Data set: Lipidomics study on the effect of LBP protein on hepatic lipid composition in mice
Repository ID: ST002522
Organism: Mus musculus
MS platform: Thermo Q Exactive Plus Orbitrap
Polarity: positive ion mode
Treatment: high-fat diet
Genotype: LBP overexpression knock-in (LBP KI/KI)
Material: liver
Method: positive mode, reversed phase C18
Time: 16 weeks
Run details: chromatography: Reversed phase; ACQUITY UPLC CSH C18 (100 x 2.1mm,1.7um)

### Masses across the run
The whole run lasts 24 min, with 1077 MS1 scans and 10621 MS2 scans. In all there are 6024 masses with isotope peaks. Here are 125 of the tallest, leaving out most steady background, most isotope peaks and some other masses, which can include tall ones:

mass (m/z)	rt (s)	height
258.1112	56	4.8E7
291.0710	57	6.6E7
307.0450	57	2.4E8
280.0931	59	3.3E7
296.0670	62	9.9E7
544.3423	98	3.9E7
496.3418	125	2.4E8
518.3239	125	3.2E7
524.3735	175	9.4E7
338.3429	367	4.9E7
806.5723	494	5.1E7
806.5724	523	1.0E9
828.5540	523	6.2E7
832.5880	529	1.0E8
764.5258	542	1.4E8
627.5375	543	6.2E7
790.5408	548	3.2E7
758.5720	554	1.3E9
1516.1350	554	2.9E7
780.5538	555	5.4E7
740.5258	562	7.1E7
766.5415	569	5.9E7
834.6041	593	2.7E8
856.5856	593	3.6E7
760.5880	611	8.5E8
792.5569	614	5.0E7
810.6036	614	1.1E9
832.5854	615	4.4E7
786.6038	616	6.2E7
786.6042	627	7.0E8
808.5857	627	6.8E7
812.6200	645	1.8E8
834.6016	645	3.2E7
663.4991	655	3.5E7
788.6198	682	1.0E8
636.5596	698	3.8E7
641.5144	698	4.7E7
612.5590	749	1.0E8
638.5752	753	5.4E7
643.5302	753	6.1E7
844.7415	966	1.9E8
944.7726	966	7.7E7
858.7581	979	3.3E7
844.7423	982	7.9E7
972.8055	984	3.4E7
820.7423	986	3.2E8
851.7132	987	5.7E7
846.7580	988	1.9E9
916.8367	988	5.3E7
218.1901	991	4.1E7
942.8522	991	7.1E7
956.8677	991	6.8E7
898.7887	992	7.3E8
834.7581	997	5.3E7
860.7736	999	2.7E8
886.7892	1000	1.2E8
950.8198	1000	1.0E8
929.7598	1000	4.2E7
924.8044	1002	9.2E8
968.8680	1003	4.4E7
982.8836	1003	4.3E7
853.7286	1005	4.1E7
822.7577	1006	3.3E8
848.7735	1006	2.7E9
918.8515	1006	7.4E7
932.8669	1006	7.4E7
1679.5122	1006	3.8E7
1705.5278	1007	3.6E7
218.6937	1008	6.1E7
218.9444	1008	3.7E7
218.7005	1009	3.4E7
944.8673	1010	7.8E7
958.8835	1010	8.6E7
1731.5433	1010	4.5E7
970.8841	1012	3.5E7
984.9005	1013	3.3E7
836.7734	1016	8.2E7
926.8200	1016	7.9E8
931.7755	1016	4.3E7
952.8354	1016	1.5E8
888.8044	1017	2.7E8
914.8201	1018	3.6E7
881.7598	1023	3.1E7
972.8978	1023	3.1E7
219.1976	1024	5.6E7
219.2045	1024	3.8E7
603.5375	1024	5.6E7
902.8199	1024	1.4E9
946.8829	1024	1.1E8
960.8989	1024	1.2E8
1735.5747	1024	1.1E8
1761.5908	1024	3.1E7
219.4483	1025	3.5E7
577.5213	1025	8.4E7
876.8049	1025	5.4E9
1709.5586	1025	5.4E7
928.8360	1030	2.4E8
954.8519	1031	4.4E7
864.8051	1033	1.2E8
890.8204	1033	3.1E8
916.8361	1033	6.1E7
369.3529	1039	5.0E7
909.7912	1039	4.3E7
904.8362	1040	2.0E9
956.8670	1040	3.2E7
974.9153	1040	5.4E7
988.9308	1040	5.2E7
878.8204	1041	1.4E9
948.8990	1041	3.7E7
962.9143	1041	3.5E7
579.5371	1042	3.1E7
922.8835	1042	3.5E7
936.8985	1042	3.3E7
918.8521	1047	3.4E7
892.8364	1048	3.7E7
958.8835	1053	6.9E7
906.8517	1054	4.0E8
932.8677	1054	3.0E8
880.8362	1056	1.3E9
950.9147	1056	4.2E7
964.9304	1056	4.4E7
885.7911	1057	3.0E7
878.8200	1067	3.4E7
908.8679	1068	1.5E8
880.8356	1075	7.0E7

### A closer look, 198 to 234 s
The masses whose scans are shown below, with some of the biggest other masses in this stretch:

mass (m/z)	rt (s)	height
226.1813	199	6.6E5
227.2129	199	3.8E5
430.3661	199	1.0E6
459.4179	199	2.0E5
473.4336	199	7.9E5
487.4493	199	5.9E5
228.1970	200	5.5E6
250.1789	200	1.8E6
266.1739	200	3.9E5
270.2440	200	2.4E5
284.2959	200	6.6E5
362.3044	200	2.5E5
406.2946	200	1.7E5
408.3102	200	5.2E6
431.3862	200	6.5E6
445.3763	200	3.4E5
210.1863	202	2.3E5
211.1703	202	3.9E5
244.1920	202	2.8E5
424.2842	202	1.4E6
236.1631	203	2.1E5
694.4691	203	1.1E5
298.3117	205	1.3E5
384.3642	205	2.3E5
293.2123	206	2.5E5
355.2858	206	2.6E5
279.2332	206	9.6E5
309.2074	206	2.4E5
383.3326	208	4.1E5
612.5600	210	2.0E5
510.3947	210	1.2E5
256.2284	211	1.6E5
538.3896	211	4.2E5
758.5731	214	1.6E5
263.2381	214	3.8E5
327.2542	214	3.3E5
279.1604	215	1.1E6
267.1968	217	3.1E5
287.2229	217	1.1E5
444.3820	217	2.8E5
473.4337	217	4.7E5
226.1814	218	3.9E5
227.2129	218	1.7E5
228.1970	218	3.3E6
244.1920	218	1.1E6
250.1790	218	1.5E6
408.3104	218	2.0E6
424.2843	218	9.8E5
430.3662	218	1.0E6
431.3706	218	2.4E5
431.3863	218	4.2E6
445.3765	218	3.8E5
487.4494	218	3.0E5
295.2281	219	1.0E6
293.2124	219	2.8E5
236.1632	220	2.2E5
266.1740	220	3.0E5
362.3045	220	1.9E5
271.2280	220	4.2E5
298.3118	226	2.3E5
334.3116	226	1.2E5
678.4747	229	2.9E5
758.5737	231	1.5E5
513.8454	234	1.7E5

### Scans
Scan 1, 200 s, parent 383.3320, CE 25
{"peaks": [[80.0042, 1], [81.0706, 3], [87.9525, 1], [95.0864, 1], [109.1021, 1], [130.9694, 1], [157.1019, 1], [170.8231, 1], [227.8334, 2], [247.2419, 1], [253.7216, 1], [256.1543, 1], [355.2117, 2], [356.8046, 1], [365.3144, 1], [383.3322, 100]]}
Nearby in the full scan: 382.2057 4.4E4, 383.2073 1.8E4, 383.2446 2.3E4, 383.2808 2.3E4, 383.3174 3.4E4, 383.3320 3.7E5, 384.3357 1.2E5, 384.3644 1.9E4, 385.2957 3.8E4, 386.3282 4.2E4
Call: The ion is C27H43O+. This scan alone may not settle the call.

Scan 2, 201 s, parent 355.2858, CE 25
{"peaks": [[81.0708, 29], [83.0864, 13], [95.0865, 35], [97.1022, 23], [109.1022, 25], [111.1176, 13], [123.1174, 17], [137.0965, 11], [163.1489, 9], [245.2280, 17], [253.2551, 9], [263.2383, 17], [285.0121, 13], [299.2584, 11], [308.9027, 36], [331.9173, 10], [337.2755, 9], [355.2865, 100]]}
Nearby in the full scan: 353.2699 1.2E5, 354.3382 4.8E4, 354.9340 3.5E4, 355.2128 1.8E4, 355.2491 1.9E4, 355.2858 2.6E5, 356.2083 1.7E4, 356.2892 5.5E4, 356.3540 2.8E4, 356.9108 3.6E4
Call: The ion is C21H39O4+.
Peaks: 81.0708 C6H9+; 83.0864 C6H11+; 95.0865 C7H11+; 97.1022 C7H13+; 109.1022 C8H13+; 111.1176 C8H15+; 123.1174 C9H15+; 137.0965 C9H13O+; 163.1489 C12H19+; 245.2280 C18H29+; 253.2551 C17H33O+; 263.2383 C18H31O+ loss of C3H8O3; 337.2755 C21H37O3+ loss of H2O; 355.2865 precursor

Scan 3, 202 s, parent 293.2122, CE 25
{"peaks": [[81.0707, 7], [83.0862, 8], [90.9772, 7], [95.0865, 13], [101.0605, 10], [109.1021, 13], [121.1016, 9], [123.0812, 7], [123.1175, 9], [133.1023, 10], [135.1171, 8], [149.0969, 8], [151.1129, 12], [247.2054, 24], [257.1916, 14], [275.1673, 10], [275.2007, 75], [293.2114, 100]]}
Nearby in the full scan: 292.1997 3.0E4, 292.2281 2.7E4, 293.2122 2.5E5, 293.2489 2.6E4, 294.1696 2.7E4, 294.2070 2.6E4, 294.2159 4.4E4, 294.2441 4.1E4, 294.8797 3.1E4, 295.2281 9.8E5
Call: Neutral losses: 2 H2O to 257.1916. Small ions: 151.1129 C10H15O+, 133.1023 C10H13+, 123.1175 C9H15+, 123.0812 C8H11O+, 109.1021 C8H13+, 101.0605 C5H9O2+, 95.0865 C7H11+, 83.0862 C6H11+, 81.0707 C6H9+. No confident formula. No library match.

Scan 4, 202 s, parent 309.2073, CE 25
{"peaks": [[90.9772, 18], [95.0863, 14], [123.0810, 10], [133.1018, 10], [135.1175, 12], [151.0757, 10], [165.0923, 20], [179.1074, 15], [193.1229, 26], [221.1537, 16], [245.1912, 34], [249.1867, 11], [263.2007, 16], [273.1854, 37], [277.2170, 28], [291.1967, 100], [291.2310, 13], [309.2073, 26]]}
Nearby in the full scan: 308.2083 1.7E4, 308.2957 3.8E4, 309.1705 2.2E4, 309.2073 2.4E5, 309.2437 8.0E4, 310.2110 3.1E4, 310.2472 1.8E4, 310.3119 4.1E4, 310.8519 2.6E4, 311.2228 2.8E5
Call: The ion is C18H29O4+.

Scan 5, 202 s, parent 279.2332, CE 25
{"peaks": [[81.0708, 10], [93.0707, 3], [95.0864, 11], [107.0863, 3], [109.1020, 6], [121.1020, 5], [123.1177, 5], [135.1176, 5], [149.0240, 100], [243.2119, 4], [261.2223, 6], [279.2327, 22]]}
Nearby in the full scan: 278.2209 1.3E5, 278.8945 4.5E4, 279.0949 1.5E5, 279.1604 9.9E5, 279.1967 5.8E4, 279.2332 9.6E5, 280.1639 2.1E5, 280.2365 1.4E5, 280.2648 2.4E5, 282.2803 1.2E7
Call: The ion is C18H31O2+. Much of the strong signal is not assigned to this ion. The spectrum may be mixed.

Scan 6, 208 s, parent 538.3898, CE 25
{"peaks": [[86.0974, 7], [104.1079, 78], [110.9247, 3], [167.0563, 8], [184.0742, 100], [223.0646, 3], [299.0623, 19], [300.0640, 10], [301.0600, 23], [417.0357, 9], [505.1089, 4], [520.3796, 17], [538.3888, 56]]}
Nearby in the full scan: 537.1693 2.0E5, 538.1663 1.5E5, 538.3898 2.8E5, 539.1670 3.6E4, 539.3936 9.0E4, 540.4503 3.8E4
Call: lysophosphatidylcholine; LPC 19:0; C27H56NO7P; [M+H]+.
Peaks: 86.0974 C5H12N+; 104.1079 C5H14NO+; 184.0742 C5H15NO4P+; 520.3796 C27H55NO6P+ loss of H2O; 538.3888 precursor

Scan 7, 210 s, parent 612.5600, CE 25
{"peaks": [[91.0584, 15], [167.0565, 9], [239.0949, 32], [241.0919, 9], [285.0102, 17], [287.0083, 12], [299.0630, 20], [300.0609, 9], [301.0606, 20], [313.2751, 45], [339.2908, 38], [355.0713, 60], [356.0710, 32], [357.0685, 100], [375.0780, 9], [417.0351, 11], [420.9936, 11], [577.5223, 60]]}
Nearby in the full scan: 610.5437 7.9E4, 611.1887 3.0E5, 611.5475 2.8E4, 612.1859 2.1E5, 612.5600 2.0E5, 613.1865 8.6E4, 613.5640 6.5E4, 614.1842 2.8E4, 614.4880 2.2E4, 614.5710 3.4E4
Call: The ion is C37H74NO5+. Much of the strong signal is not assigned to this ion. The spectrum may be mixed.

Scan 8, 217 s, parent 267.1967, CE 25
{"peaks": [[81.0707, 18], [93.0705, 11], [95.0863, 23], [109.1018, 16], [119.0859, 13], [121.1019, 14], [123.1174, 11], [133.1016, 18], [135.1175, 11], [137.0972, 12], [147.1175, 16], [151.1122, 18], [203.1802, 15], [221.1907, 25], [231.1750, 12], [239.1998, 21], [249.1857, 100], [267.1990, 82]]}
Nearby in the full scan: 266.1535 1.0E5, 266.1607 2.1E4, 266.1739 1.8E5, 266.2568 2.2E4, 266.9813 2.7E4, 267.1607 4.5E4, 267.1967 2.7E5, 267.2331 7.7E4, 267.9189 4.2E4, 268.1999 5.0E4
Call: The ion is C16H27O3+.
Peaks: 81.0707 C6H9+; 93.0705 C7H9+; 95.0863 C7H11+; 109.1018 C8H13+; 119.0859 C9H11+; 123.1174 C9H15+; 133.1016 C10H13+; 135.1175 C10H15+; 137.0972 C9H13O+; 147.1175 C11H15+; 151.1122 C10H15O+; 203.1802 C15H23+ loss of CH2O2 + H2O; 267.1990 precursor

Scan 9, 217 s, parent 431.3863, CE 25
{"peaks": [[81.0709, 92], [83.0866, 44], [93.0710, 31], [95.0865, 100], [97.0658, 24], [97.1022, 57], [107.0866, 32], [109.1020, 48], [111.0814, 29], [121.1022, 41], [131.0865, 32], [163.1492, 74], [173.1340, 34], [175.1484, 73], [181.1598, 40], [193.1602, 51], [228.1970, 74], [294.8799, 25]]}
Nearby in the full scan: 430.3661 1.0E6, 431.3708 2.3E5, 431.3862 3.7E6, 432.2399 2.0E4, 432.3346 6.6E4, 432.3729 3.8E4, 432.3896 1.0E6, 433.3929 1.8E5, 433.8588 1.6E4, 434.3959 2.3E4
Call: Formula candidates: C24H51N2O4+ 0.74. If C24H51N2O4+: peaks explained: 228.1970 C13H26NO2+, 193.1602 C13H21O+, 181.1598 C12H21O+, 173.1340 C13H17+, 163.1492 C12H19+, 131.0865 C10H11+, 111.0814 C7H11O+, 109.1020 C8H13+, 107.0866 C8H11+, 97.1022 C7H13+, 97.0658 C6H9O+, 95.0865 C7H11+, 93.0710 C7H9+, 83.0866 C6H11+, 81.0709 C6H9+. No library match.

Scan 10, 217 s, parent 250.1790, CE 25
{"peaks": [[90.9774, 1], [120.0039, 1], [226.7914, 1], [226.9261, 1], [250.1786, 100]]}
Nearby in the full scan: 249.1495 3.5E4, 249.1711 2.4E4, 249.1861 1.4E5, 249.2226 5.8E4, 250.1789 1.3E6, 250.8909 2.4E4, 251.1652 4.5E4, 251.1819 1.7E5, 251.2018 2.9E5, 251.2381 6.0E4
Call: The ion is C13H25NNaO2+. Another ion of the same compound would help confirm this.

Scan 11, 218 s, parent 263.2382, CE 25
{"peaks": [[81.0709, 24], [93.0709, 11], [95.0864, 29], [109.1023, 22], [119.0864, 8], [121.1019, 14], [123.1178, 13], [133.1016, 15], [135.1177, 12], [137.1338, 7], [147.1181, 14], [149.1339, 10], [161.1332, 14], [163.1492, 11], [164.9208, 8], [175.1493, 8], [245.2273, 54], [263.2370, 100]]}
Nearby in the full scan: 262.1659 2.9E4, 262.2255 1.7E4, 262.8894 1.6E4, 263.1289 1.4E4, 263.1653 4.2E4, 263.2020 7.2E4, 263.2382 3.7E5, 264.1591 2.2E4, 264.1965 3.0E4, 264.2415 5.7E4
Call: Neutral losses: H2O to 245.2273. Small ions: 163.1492 C12H19+, 161.1332 C12H17+, 149.1339 C11H17+, 147.1181 C11H15+, 137.1338 C10H17+, 135.1177 C10H15+, 123.1178 C9H15+, 119.0864 C9H11+, 109.1023 C8H13+, 95.0864 C7H11+, 93.0709 C7H9+, 81.0709 C6H9+. No confident formula. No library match.

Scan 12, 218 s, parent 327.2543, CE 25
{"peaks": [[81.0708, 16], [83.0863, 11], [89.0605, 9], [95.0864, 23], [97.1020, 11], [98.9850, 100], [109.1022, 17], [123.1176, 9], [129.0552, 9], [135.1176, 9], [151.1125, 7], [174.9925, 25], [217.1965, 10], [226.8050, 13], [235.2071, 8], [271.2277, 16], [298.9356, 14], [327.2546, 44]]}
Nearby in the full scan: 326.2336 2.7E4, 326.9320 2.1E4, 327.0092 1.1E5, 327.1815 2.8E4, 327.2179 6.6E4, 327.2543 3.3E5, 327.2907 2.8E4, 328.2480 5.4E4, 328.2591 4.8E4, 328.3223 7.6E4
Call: The ion is C19H35O4+. This scan alone may not settle the call.

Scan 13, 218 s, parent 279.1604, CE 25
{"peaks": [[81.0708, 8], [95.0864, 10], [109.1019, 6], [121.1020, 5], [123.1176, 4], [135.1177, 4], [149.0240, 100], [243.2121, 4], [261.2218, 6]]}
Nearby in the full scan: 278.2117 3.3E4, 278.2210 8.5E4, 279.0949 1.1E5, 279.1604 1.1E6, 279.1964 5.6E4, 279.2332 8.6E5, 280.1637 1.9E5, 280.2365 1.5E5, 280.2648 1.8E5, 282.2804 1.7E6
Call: Likely formula C16H22O4 ([M+H]+, ion C16H23O4+). Likely class: Benzene and substituted derivatives.
Peaks: 81.0708 C6H9+; 95.0864 C7H11+; 109.1019 C8H13+; 123.1176 C9H15+; 149.0240 C8H5O3+

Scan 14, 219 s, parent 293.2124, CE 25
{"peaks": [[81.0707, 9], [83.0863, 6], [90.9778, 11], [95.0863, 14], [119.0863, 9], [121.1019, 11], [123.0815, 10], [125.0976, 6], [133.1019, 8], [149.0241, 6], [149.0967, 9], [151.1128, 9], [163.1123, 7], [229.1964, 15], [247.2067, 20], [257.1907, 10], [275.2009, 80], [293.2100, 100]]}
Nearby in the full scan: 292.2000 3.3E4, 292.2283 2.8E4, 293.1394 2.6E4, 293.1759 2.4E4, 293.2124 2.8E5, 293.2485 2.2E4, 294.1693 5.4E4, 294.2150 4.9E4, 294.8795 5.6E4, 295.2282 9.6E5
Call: Neutral losses: CH2O2 to 247.2067, CH2O2 + H2O to 229.1964. Small ions: 151.1128 C10H15O+, 133.1019 C10H13+, 125.0976 C8H13O+, 123.0815 C8H11O+, 119.0863 C9H11+, 95.0863 C7H11+, 83.0863 C6H11+, 81.0707 C6H9+. No confident formula. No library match.

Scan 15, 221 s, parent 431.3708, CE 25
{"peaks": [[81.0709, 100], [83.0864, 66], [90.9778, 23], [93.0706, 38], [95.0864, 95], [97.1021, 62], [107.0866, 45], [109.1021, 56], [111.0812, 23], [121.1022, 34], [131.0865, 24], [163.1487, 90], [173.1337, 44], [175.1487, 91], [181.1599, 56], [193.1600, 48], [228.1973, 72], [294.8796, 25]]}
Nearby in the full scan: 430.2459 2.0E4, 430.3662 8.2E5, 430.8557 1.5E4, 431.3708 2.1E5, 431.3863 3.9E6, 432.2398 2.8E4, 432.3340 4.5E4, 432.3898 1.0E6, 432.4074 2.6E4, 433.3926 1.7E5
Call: Small ions: 173.1337 C13H17+, 131.0865 C10H11+, 111.0812 C7H11O+, 109.1021 C8H13+, 107.0866 C8H11+, 97.1021 C7H13+, 95.0864 C7H11+, 93.0706 C7H9+, 83.0864 C6H11+, 81.0709 C6H9+. No confident formula. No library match. The spectrum may be mixed.

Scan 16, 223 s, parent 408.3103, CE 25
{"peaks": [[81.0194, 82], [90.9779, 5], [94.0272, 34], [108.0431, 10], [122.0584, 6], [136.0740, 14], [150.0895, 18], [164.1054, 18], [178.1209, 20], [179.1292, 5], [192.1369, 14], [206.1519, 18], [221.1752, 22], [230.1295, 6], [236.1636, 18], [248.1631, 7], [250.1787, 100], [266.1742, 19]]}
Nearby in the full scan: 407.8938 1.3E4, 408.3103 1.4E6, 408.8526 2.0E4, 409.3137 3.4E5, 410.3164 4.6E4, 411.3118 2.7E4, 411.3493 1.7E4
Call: Best ion formula, uncertain: C22H43NNaO4+. Another ion of the same compound would help confirm this.
Peaks: 94.0272 C3H5NNaO+; 108.0431 C4H7NNaO+; 122.0584 C5H9NNaO+; 136.0740 C6H11NNaO+; 150.0895 C7H13NNaO+; 164.1054 C8H15NNaO+; 178.1209 C9H17NNaO+; 179.1292 C8H19O4+; 192.1369 C10H19NNaO+; 236.1636 C12H23NNaO2+; 266.1742 C13H25NNaO3+

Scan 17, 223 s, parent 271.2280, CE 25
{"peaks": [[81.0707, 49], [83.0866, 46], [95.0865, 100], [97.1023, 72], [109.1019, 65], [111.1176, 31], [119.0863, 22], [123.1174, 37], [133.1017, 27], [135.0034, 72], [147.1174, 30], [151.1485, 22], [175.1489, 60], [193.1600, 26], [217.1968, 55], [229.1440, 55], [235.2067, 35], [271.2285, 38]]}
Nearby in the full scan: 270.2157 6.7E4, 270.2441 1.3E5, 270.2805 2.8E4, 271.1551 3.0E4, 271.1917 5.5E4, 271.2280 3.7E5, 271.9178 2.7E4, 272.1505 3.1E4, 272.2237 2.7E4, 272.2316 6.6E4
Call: Likely formula C16H30O3 ([M+H]+, ion C16H31O3+).
Peaks: 81.0707 C6H9+; 83.0866 C6H11+; 95.0865 C7H11+; 97.1023 C7H13+; 109.1019 C8H13+; 111.1176 C8H15+; 119.0863 C9H11+; 123.1174 C9H15+; 133.1017 C10H13+; 147.1174 C11H15+; 151.1485 C11H19+; 175.1489 C13H19+; 193.1600 C13H21O+; 217.1968 C16H25+ loss of 3 H2O; 235.2067 C16H27O+ loss of 2 H2O; 271.2285 precursor

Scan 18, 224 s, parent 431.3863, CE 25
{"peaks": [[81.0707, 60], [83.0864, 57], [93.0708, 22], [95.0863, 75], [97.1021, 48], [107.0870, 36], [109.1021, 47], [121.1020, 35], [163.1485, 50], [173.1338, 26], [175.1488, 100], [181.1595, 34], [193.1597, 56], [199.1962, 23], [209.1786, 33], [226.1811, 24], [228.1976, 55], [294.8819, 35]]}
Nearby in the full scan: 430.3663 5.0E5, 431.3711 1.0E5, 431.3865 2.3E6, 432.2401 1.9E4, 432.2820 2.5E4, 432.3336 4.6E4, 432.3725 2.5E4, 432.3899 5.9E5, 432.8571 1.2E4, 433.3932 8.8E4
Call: Small ions: 173.1338 C13H17+, 109.1021 C8H13+, 107.0870 C8H11+, 97.1021 C7H13+, 95.0863 C7H11+, 93.0708 C7H9+, 83.0864 C6H11+, 81.0707 C6H9+. No confident formula. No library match.

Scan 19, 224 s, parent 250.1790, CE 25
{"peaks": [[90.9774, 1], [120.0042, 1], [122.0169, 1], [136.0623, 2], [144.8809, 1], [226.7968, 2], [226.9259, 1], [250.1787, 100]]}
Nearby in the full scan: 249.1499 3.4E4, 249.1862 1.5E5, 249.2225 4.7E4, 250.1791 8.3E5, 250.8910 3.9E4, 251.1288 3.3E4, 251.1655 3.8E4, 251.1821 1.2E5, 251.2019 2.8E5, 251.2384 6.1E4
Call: The ion is C13H25NNaO2+. Another ion of the same compound would help confirm this.

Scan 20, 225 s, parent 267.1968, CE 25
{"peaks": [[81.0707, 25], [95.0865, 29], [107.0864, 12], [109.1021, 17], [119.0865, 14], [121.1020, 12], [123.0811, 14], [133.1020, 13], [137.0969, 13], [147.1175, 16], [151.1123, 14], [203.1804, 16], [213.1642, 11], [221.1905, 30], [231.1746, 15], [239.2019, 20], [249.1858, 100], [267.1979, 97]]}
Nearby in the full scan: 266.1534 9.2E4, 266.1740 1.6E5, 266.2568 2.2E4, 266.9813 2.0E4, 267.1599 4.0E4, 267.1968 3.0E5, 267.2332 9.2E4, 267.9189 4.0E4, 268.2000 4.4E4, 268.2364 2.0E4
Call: The ion is C16H27O3+.
Peaks: 81.0707 C6H9+; 95.0865 C7H11+; 107.0864 C8H11+; 109.1021 C8H13+; 119.0865 C9H11+; 123.0811 C8H11O+; 133.1020 C10H13+; 137.0969 C9H13O+; 147.1175 C11H15+; 151.1123 C10H15O+; 203.1804 C15H23+ loss of CH2O2 + H2O; 239.2019 C15H27O2+ loss of CO; 267.1979 precursor

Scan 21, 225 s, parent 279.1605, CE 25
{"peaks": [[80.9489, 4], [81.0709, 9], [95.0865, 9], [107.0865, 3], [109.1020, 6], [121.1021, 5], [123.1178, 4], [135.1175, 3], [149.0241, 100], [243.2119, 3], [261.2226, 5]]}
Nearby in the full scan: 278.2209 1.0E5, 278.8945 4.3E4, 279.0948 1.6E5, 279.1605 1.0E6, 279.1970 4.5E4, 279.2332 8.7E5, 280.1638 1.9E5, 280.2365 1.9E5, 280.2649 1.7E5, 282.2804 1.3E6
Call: Likely formula C16H22O4 ([M+H]+, ion C16H23O4+). The spectrum may be mixed.
Peaks: 81.0709 C6H9+; 95.0865 C7H11+; 109.1020 C8H13+; 123.1178 C9H15+; 149.0241 C8H5O3+

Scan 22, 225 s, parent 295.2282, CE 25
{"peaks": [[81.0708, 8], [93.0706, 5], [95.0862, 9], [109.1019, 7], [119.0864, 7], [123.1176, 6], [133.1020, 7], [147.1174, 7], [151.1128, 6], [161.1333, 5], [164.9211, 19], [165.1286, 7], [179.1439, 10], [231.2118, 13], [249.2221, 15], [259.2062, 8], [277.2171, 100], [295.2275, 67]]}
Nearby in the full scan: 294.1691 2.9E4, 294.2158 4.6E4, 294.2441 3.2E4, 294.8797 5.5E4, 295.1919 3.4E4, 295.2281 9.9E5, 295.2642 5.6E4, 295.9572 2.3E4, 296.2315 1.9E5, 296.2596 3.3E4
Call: Likely formula C18H30O3 ([M+H]+, ion C18H31O3+).

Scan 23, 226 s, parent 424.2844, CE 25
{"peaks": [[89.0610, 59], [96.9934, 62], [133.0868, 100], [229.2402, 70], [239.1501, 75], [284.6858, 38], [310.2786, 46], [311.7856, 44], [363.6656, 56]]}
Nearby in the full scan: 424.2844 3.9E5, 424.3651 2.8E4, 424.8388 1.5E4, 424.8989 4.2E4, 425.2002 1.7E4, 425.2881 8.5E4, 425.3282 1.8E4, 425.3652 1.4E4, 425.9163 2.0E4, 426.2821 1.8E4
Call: Best ion formula, uncertain: C22H43KNO4+. Another ion of the same compound would help confirm this.

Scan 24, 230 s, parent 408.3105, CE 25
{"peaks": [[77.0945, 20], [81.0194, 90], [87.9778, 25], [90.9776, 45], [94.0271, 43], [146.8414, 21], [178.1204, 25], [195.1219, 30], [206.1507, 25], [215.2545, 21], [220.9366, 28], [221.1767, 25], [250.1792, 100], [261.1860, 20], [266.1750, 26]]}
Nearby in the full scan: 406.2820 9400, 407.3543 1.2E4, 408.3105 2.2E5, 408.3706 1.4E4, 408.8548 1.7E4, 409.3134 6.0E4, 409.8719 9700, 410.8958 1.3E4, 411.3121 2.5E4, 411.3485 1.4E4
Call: Best ion formula, uncertain: C22H43NNaO4+. Another ion of the same compound would help confirm this.
Peaks: 94.0271 C3H5NNaO+; 221.1767 C11H25O4+; 250.1792 C13H25NNaO2+; 266.1750 C13H25NNaO3+

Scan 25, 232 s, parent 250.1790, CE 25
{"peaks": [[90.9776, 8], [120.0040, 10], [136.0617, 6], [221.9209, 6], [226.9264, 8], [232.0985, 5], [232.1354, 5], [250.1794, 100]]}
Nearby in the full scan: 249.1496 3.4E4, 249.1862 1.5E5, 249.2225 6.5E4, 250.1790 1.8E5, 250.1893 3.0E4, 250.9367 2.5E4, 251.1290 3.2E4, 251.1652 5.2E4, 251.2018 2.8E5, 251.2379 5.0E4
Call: Appears at about the same time as scan 24, whose fragments include this mass, so it may be a piece formed before the scan. From this scan alone: The ion is C13H25NNaO2+. Another ion of the same compound would help confirm this.

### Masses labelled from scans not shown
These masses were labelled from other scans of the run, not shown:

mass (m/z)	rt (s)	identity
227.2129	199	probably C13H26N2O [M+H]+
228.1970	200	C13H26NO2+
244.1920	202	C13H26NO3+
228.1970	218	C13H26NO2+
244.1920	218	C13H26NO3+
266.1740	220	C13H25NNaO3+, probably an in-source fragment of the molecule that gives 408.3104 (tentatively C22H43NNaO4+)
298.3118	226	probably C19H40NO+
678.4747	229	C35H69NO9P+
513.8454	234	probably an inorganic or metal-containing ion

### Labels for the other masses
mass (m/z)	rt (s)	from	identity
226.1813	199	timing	probably [M+H-H2O]+ of the molecule that gives 244.1920 (C13H25NO3)
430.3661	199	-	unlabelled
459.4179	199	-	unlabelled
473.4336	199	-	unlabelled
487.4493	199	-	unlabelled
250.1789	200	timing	probably [M+Na]+ of the molecule that gives 228.1970 (C13H25NO2)
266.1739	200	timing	probably [M+Na]+ of the molecule that gives 244.1920 (C13H25NO3)
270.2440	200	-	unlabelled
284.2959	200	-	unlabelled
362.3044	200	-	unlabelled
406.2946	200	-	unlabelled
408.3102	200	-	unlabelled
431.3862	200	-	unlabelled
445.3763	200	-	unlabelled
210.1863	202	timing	probably [M+H-NH3]+ of the molecule that gives 227.2129 (C13H26N2O)
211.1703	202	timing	probably [M+H-NH3]+ of the molecule that gives 228.1970 (C13H25NO2)
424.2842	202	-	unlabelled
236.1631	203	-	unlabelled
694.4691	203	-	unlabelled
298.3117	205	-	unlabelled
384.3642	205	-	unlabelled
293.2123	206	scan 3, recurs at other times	unlabelled (perhaps background, or a peak's tail)
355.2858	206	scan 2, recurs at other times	C21H39O4+ (perhaps background, or a peak's tail)
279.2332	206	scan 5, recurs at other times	probably C18H31O2+ (the spectrum may be mixed) (perhaps background, or a peak's tail)
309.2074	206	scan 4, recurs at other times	probably C18H29O4+ (perhaps background, or a peak's tail)
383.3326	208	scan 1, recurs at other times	probably C27H43O+ (perhaps background, or a peak's tail)
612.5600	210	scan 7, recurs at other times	probably C37H74NO5+ (the spectrum may be mixed) (perhaps background, or a peak's tail)
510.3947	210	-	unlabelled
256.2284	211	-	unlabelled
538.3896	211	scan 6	LPC 19:0, C27H56NO7P [M+H]+
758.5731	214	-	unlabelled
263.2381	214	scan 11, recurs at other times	unlabelled (perhaps background, or a peak's tail)
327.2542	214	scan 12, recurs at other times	probably C19H35O4+ (perhaps background, or a peak's tail)
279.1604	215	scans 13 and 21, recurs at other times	probably C16H22O4 [M+H]+ (perhaps background, or a peak's tail)
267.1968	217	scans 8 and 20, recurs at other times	C16H27O3+ (perhaps background, or a peak's tail)
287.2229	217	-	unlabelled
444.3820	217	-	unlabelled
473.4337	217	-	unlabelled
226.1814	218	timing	probably [M+H-H2O]+ of the molecule that gives 244.1920 (C13H25NO3)
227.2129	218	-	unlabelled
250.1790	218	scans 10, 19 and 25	probably C13H25NNaO2+
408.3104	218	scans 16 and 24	tentatively C22H43NNaO4+
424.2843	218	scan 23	tentatively C22H43KNO4+
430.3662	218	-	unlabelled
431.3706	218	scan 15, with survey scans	probably an isotope peak of 430.3662
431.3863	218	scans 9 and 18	unlabelled
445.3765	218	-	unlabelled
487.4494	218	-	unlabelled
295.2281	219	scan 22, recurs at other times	probably C18H30O3 [M+H]+ (perhaps background, or a peak's tail)
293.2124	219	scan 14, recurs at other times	unlabelled (perhaps background, or a peak's tail)
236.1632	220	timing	probably an in-source fragment of the molecule that gives 408.3104 (tentatively C22H43NNaO4+)
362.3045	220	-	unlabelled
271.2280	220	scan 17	probably C16H30O3 [M+H]+
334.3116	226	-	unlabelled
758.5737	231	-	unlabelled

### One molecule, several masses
- At 199 s, 2 masses probably come from one molecule, C13H26N2O: 227.2129 [M+H]+ and 210.1863 [M+H-NH3]+.
- At 200 s, 3 masses probably come from one molecule, C13H25NO2: 228.1970 [M+H]+, 250.1789 [M+Na]+ and 211.1703 [M+H-NH3]+.
- At 202 s, 3 masses probably come from one molecule, C13H25NO3: 244.1920 [M+H]+, 266.1739 [M+Na]+ and 226.1813 [M+H-H2O]+.
- At 218 s, 2 masses probably come from one molecule, C13H25NO3: 244.1920 [M+H]+ and 226.1814 [M+H-H2O]+.